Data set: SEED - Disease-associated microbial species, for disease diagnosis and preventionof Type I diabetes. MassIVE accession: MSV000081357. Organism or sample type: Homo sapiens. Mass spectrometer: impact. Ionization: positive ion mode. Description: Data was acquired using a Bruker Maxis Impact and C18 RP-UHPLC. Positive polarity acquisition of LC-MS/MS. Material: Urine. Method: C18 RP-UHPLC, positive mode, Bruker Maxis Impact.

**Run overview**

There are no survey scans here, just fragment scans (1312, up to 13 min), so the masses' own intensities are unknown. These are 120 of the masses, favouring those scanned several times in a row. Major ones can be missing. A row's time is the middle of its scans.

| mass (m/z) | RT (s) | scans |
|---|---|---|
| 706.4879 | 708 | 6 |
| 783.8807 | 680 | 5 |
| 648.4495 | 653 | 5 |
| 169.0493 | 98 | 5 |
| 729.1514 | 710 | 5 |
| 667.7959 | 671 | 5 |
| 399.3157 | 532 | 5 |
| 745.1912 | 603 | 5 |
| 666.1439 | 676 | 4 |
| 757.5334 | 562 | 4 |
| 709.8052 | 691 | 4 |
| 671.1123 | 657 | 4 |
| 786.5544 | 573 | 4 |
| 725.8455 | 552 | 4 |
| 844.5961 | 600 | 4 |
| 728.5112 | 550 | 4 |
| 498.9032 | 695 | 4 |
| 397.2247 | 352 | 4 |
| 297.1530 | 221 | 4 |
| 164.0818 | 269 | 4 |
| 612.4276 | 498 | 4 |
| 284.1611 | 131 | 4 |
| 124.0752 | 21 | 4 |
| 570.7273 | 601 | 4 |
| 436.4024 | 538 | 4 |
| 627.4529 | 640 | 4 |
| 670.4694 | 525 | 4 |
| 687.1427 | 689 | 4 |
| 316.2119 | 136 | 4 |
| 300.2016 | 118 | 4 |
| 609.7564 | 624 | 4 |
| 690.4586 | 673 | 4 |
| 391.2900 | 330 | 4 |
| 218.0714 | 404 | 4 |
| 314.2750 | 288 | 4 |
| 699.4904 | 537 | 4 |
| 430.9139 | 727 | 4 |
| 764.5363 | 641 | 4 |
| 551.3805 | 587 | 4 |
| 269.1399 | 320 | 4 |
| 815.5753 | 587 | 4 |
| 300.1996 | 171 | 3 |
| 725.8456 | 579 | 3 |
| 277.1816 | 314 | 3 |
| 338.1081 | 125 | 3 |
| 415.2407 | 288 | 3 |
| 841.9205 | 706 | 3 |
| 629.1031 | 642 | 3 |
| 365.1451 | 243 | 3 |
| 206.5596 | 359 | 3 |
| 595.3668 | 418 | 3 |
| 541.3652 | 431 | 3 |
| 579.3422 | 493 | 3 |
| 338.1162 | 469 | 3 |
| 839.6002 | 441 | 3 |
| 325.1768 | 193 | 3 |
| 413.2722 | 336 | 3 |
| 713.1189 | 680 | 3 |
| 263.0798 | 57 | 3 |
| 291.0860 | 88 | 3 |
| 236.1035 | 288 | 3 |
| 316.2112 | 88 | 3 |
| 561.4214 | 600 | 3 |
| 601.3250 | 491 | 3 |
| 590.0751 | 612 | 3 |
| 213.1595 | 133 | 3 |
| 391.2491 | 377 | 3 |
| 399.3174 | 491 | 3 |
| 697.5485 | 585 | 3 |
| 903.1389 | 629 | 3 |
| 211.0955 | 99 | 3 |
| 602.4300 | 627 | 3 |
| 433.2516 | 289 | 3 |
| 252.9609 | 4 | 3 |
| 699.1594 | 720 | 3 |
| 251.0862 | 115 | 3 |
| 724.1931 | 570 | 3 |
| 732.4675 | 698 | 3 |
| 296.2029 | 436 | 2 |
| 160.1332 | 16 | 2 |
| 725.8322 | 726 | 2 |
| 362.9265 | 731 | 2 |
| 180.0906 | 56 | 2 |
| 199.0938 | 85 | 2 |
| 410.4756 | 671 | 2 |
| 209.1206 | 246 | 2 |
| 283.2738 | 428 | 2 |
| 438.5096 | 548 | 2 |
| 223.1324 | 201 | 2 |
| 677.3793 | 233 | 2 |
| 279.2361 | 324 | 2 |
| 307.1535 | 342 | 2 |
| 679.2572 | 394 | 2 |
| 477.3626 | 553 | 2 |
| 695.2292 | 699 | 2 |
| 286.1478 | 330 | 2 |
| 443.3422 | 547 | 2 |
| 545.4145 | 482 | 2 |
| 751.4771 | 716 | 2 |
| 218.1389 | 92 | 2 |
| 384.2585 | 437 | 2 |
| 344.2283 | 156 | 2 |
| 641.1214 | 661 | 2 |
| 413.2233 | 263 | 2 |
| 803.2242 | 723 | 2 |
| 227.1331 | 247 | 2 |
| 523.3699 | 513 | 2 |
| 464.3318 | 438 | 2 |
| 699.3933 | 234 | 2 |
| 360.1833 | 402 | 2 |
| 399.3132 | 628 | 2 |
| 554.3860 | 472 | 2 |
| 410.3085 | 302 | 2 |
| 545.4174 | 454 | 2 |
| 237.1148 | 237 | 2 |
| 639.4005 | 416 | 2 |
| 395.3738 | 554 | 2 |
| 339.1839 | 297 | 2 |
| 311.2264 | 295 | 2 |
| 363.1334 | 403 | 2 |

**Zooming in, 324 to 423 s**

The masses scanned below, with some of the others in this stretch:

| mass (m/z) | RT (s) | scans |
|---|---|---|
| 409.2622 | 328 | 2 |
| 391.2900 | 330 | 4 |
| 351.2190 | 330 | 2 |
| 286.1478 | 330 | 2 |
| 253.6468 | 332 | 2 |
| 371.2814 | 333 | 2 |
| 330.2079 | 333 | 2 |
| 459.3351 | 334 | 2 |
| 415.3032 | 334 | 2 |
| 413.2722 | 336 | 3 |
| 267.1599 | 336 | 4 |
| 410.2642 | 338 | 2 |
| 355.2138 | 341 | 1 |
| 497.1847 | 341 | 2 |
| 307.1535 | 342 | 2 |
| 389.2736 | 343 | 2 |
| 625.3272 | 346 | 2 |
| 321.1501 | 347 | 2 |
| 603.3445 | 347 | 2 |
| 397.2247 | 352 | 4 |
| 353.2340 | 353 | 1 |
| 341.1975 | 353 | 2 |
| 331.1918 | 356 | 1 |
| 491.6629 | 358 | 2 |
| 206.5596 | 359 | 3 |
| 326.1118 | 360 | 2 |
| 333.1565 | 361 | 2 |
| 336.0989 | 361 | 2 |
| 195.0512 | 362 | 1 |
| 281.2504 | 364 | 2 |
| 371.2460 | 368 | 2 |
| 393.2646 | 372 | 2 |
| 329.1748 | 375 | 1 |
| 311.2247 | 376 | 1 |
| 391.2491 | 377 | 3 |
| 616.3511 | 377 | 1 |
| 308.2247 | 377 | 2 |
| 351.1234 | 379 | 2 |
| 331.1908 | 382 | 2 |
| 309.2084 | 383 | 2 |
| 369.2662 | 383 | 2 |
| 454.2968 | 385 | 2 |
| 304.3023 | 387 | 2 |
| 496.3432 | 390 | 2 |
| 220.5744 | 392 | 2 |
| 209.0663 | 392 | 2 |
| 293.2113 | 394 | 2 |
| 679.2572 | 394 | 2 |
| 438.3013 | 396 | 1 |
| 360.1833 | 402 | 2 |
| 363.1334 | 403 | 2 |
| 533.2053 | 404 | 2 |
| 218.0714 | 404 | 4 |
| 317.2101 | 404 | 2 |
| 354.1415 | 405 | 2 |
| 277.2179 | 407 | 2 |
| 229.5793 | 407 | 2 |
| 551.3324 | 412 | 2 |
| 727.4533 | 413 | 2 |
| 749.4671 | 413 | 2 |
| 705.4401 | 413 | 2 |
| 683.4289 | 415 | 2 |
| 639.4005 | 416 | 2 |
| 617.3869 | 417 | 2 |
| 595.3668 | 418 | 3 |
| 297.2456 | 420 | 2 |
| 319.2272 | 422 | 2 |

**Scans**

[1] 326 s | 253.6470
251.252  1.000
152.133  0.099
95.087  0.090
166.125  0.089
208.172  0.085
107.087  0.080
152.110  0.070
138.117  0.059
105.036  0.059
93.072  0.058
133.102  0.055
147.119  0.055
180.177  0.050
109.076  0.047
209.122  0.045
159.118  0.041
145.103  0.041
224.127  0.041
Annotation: Not annotated.

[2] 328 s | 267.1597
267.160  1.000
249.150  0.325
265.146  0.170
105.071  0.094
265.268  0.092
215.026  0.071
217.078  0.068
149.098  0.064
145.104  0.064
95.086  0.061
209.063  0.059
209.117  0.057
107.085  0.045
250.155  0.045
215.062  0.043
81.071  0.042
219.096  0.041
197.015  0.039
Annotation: Ion formula C15H23O4+; adduct and structure open.

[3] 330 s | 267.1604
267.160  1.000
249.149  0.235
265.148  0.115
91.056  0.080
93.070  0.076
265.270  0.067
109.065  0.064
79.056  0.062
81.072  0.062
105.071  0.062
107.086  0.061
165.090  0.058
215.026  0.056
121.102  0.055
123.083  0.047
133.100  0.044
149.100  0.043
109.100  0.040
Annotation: Likely formula C15H22O4 ([M+H]+, ion C15H23O4+).

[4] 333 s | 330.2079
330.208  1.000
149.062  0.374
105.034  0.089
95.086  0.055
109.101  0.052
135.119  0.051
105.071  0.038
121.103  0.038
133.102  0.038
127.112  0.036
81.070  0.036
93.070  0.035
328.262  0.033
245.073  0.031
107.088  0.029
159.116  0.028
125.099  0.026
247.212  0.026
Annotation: Ion formula C20H28NO3+; adduct and structure open. This scan alone may not settle the call.

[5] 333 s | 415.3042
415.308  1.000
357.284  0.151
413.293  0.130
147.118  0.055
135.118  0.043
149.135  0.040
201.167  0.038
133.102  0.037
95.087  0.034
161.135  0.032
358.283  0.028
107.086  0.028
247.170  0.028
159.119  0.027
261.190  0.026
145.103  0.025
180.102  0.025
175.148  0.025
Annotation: Fragments with one fitting formula: 135.118 C10H15+, 95.087 C7H11+.

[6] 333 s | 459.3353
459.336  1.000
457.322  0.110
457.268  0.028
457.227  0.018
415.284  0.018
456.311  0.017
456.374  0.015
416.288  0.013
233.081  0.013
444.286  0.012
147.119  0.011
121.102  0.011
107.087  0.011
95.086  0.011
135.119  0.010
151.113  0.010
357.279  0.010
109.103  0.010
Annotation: Fragments with one fitting formula: 135.119 C10H15+, 107.087 C8H11+.

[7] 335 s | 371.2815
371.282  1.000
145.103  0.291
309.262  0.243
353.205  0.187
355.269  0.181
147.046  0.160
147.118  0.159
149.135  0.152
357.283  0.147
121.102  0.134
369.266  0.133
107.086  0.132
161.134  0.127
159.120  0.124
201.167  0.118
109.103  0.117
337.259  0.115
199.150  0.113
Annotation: Fragments with one fitting formula: 121.102 C9H13+, 109.103 C8H13+, 107.086 C8H11+.

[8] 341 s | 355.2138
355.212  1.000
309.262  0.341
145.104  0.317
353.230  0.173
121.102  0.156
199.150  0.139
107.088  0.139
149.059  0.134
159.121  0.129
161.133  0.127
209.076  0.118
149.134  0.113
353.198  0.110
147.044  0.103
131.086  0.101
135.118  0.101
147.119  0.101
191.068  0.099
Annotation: Fragments with one fitting formula: 149.134 C11H17+, 135.118 C10H15+, 121.102 C9H13+.

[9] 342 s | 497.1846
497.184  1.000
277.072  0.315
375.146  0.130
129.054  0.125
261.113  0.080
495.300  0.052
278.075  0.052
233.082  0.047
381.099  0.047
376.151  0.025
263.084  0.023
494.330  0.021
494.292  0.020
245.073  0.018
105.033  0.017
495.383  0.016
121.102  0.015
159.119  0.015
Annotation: Likely formula C25H30O9 ([M+Na]+, ion C25H30NaO9+). This scan alone may not settle the call. Estimated probability 0.82.
Assigned peaks:
  497.184 C25H30NaO9+ precursor
  381.099 C19H18NaO7+
  233.082 C13H13O4+
  159.119 C12H15+
  121.102 C9H13+
  105.033 C7H5O+

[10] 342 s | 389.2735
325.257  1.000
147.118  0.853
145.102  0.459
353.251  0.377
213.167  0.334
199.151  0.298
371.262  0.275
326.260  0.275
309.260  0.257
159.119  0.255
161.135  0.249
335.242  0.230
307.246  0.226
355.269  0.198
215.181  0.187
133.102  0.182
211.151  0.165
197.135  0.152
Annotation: [M+H]+ of C24H36O4; best candidate, uncertain: 3,12-Diketocholanic acid, CC(CCC(=O)O)C1CCC2C3CCC4CC(=O)CCC4(C)C3CC(=O)C12C. Estimated probability 0.68. Likely class: Steroids and steroid derivatives.
Assigned peaks:
  371.262 C24H35O3+ (loss of H2O)
  353.251 C24H33O2+ (loss of 2 H2O)
  325.257 C23H33O+ (loss of CH2O2 + H2O)
  309.260 C23H33+ (loss of CH4O4)
  307.246 C23H31+
  215.181 C16H23+
  211.151 C16H19+
  199.151 C15H19+
  159.119 C12H15+
  147.118 C11H15+
  145.102 C11H13+
  133.102 C10H13+
Candidates for C24H36O4 [M+H]+, with the chance of each:
  0.68 3,12-Diketocholanic acid, CC(CCC(=O)O)C1CCC2C3CCC4CC(=O)CCC4(C)C3CC(=O)C12C
  0.03 7,12-Dioxo-5beta-cholan-24-oic acid, CC(CCC(=O)O)C1CCC2C3C(=O)CC4CCCCC4(C)C3CC(=O)C12C
  0.29 not listed

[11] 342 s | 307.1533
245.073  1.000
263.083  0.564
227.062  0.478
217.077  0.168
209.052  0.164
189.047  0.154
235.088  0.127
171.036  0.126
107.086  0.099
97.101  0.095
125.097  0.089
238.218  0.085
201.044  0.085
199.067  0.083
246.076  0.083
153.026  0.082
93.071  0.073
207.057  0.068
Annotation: Ion formula probably C15H24NaO5+. The call may need more than this one scan. Much of the strong signal is not assigned to this ion.

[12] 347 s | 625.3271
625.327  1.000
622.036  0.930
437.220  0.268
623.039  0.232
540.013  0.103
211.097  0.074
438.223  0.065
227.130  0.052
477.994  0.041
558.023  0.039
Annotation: Ion formula probably C30H50NaO12+. This scan alone may not settle the call.

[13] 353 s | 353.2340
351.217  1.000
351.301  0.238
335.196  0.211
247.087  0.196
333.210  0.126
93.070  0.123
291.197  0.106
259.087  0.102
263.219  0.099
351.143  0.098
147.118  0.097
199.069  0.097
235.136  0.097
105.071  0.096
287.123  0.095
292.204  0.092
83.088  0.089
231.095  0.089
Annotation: Tentative formulas, best first: C21H29N4O+, score 0.11.

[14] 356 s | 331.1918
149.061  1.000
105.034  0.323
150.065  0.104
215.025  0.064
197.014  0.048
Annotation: [M+Na]+ of C18H28O4; best candidate, uncertain: 2-(2-heptoxyethoxy)ethyl benzoate, CCCCCCCOCCOCCOC(=O)c1ccccc1. Estimated probability 0.58.
Assigned peaks:
  149.061 C9H9O2+
  105.034 C7H5O+
Candidates for C18H28O4 [M+Na]+, with the chance of each:
  0.58 2-(2-heptoxyethoxy)ethyl benzoate, CCCCCCCOCCOCCOC(=O)c1ccccc1
  0.42 not listed

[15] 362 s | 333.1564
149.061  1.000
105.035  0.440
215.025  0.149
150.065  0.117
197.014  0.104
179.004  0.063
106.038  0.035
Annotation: Tentative formulas, best first: C14H26N2O5P+, score 0.11.

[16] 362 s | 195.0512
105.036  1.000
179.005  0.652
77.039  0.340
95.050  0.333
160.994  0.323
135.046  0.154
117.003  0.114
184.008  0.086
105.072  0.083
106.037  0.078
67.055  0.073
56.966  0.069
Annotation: Mass differences fit C6H6 to 117.003.

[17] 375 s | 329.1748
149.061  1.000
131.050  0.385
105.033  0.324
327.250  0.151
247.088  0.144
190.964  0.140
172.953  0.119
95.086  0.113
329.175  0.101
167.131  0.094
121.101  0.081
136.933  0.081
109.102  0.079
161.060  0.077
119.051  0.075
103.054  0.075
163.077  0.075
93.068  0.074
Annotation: Ion formula C20H25O4+; adduct and structure open. Estimated probability 0.95.
Assigned peaks:
  329.175 C20H25O4+ precursor
  163.077 C10H11O2+
  161.060 C10H9O2+
  149.061 C9H9O2+
  131.050 C9H7O+
  121.101 C9H13+
  119.051 C8H7O+
  109.102 C8H13+
  105.033 C7H5O+
  103.054 C8H7+
  95.086 C7H11+
  93.068 C7H9+

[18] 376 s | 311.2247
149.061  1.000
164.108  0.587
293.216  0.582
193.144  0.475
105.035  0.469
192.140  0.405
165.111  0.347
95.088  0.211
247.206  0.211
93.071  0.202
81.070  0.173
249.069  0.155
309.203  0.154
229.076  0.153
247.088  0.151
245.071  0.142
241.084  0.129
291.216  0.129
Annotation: Ion formula probably C18H31O4+. This scan alone may not settle the call.

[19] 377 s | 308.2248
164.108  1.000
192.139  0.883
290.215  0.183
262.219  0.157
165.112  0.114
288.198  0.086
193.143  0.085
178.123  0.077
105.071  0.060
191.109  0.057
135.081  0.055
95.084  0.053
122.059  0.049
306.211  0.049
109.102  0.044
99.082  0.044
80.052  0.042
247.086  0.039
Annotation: Likely formula C18H29NO3 ([M+H]+, ion C18H30NO3+). Estimated probability 0.96.
Assigned peaks:
  290.215 C18H28NO2+ (loss of H2O)
  262.219 C17H28NO+ (loss of CH2O2)
  192.139 C12H18NO+
  191.109 C12H15O2+
  178.123 C11H16NO+
  164.108 C10H14NO+
  135.081 C9H11O+
  122.059 C7H8NO+
  109.102 C8H13+
  105.071 C8H9+
  99.082 C6H11O+
  95.084 C7H11+
Candidates for C18H29NO3 [M+H]+, with the chance of each:
  0.15 CCCCCc1ccc(C(=O)CCCCCCCC(=O)O)[nH]1 (in silico)
  0.85 not listed

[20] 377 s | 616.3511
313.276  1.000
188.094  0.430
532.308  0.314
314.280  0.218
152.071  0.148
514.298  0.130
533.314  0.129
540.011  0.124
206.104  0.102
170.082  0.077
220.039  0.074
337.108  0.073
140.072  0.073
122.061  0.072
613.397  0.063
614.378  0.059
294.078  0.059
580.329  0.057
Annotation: Likely formula C27H54NO12P ([M+H]+, ion C27H55NO12P+). Estimated probability 0.90. Likely class: Glycerophospholipids.
Assigned peaks:
  580.329 C27H51NO10P+ (loss of 2 H2O)
  206.104 C8H16NO5+
  188.094 C8H14NO4+
  170.082 C8H12NO3+
  152.071 C8H10NO2+
  140.072 C7H10NO2+
  122.061 C7H8NO+
Candidates for C27H54NO12P [M+H]+, with the chance of each:
  0.41 CCCCCCCCCCCCCCCC(=O)OCC(O)COP(=O)(O)OCCNCC1(O)OCC(O)C(O)C1O
  0.13 CCCCCCCCCCCCCCCC(=O)OC(CO)COP(=O)(O)OCCNCC1(O)OCC(O)C(O)C1O
  0.46 not listed

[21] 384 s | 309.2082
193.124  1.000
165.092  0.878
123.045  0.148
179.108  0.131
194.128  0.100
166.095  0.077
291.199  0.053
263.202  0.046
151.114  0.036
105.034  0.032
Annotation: Likely formula C18H28O4 ([M+H]+, ion C18H29O4+). Estimated probability 0.96.
Assigned peaks:
  291.199 C18H27O3+ (loss of H2O)
  263.202 C17H27O2+ (loss of CH2O2)
  193.124 C12H17O2+
  179.108 C11H15O2+
  165.092 C10H13O2+
  123.045 C7H7O2+

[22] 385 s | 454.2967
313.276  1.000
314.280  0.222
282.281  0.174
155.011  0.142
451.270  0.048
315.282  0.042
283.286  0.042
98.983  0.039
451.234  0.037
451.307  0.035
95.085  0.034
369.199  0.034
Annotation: Tentative: LPE 16:0 (C21H44NO7P, [M+H]+). Class: lysophosphatidylethanolamine.
Assigned peaks:
  313.276 C19H37O3+
  282.281 C18H36NO+
  155.011 C3H8O5P+
  95.085 C7H11+

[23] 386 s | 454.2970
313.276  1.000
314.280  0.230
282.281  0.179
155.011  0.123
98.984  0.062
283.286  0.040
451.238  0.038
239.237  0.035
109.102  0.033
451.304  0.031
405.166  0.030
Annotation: C21H44NO7P, [M+H]+: LPE 16:0 or an isomer (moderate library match). Belongs to lysophosphatidylethanolamine.
Assigned peaks:
  313.276 C19H37O3+
  282.281 C18H36NO+
  239.237 C16H31O+
  109.102 C8H13+
  98.984 H4O4P+

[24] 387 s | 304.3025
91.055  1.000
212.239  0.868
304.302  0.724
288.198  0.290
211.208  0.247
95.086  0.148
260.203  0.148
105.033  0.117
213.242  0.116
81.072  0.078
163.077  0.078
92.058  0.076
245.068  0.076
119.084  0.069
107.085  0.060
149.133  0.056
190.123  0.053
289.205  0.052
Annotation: Ion formula probably C21H38N+. Estimated probability 0.89. Likely class: Benzene and substituted derivatives.
Assigned peaks:
  304.302 C21H38N+ precursor
  212.239 C14H30N+ (loss of C7H8)
  149.133 C11H17+
  119.084 C9H11+
  107.085 C8H11+
  95.086 C7H11+
  91.055 C7H7+

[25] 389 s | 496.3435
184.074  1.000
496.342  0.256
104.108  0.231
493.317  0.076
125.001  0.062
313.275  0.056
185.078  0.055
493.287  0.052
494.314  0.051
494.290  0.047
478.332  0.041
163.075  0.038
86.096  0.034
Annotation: Tentative: LPC 16:0 (C24H51NO7P, [M]+). Compound class: lysophosphatidylcholine.
Assigned peaks:
  496.342 C24H51NO7P+ precursor
  478.332 C24H49NO6P+ (loss of H2O)
  313.275 C19H37O3+
  125.001 C2H6O4P+
  104.108 C5H14NO+
  86.096 C5H12N+

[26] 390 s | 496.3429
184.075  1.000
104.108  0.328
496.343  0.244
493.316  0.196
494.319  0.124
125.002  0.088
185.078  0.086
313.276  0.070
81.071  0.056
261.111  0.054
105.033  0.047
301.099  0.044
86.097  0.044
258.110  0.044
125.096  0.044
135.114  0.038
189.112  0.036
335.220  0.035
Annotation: Fragments are those of a lysophosphatidylcholine. Mass fits LPC 16:0, C24H50NO7P, as [M+H]+.
Assigned peaks:
  496.343 C24H51NO7P+ precursor
  313.276 C19H37O3+
  125.096 C8H13O+
  125.002 C2H6O4P+
  105.033 C7H5O+
  104.108 C5H14NO+
  86.097 C5H12N+
  81.071 C6H9+

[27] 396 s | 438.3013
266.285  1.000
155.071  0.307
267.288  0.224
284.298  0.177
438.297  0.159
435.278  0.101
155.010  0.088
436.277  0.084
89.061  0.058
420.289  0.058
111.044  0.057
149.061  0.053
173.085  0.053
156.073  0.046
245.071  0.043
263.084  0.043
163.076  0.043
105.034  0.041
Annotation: Likely formula C21H44NO6P ([M+H]+, ion C21H45NO6P+). Estimated probability 0.77.
Assigned peaks:
  438.297 C21H45NO6P+ precursor
  420.289 C21H43NO5P+ (loss of H2O)
  284.298 C18H38NO+
  266.285 C18H36N+
  163.076 C10H11O2+
  155.071 C8H11O3+
  155.010 C3H8O5P+
  149.061 C9H9O2+
  111.044 C6H7O2+
  105.034 C7H5O+

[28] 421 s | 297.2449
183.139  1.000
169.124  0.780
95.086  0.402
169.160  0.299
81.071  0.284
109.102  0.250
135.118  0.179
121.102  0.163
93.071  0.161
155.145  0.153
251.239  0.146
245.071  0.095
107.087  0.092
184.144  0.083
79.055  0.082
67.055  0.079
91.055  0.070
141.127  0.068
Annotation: Ion formula probably C18H33O3+. Estimated probability 0.90.
Assigned peaks:
  251.239 C17H31O+ (loss of CH2O2)
  183.139 C11H19O2+
  169.160 C11H21O+
  169.124 C10H17O2+
  155.145 C10H19O+
  141.127 C9H17O+
  135.118 C10H15+
  121.102 C9H13+
  109.102 C8H13+
  107.087 C8H11+
  95.086 C7H11+
  93.071 C7H9+
  91.055 C7H7+
  81.071 C6H9+
  79.055 C6H7+
  67.055 C5H7+

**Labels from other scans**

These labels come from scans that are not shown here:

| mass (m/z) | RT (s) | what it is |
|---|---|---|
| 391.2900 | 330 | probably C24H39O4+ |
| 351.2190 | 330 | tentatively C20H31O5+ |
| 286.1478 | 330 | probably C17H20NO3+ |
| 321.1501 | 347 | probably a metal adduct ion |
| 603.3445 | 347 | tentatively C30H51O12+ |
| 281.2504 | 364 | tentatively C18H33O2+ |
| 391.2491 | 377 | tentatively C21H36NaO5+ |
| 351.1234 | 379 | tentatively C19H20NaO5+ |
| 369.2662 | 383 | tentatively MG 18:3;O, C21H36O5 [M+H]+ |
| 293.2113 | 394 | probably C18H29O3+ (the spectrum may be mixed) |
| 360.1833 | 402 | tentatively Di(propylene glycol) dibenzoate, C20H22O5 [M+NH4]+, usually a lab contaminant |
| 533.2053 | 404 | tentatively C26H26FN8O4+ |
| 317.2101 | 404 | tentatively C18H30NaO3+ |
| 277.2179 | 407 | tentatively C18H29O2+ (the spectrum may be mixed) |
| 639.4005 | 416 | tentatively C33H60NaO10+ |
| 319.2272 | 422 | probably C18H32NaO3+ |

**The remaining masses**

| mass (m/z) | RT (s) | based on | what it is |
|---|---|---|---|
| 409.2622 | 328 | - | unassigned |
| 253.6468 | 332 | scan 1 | unassigned |
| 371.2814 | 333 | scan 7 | unassigned |
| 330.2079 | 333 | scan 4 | probably C20H28NO3+ |
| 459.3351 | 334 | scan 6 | unassigned |
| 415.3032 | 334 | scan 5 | unassigned |
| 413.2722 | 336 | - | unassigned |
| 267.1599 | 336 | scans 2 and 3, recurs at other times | probably C15H22O4 [M+H]+ (perhaps background, or a peak's tail) |
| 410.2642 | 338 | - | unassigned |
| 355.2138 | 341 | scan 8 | unassigned |
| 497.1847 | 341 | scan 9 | probably C25H30O9 [M+Na]+ |
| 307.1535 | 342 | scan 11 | tentatively C15H24NaO5+ (the spectrum may be mixed) |
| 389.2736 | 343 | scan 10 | tentatively 3,12-Diketocholanic acid, C24H36O4 [M+H]+ |
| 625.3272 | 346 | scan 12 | tentatively C30H50NaO12+ |
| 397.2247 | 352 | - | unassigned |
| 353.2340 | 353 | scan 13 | unassigned |
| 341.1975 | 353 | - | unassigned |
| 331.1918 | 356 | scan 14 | tentatively 2-(2-heptoxyethoxy)ethyl benzoate, C18H28O4 [M+Na]+, usually a lab contaminant |
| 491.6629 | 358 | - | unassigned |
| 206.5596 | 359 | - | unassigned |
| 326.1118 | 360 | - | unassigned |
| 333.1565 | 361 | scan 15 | unassigned |
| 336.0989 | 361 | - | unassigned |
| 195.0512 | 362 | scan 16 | unassigned |
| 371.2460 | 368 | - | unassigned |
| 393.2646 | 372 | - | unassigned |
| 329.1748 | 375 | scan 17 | C20H25O4+ |
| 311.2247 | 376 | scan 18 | tentatively C18H31O4+ |
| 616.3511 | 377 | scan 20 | probably C27H54NO12P [M+H]+ |
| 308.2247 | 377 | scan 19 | probably C18H29NO3 [M+H]+ |
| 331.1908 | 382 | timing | probably [M+Na]+ of the molecule that gives 309.2084 (C18H28O4) |
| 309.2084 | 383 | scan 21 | probably C18H28O4 [M+H]+ |
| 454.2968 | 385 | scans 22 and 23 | tentatively LPE 16:0 or an isomer, C21H44NO7P [M+H]+ |
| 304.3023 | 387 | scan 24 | tentatively C21H38N+ |
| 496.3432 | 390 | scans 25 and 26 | LPC 16:0, C24H50NO7P [M+H]+ |
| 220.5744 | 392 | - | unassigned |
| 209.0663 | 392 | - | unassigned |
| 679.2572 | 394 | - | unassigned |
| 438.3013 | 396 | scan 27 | probably C21H44NO6P [M+H]+ |
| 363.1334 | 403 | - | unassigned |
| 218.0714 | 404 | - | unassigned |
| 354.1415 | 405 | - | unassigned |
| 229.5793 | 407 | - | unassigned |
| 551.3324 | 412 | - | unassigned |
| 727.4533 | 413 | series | likely a PEG-type polymer or detergent, one of a series with steps of C2H4O |
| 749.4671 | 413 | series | likely a PEG-type polymer or detergent, one of a series with steps of C2H4O |
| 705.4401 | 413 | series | likely a PEG-type polymer or detergent, one of a series with steps of C2H4O |
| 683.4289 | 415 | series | likely a PEG-type polymer or detergent, one of a series with steps of C2H4O |
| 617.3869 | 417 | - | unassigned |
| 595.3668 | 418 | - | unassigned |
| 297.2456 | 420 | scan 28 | tentatively C18H33O3+ |

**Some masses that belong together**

- At 383 s, 2 masses probably come from one molecule, C18H28O4: 309.2084 [M+H]+ and 331.1908 [M+Na]+.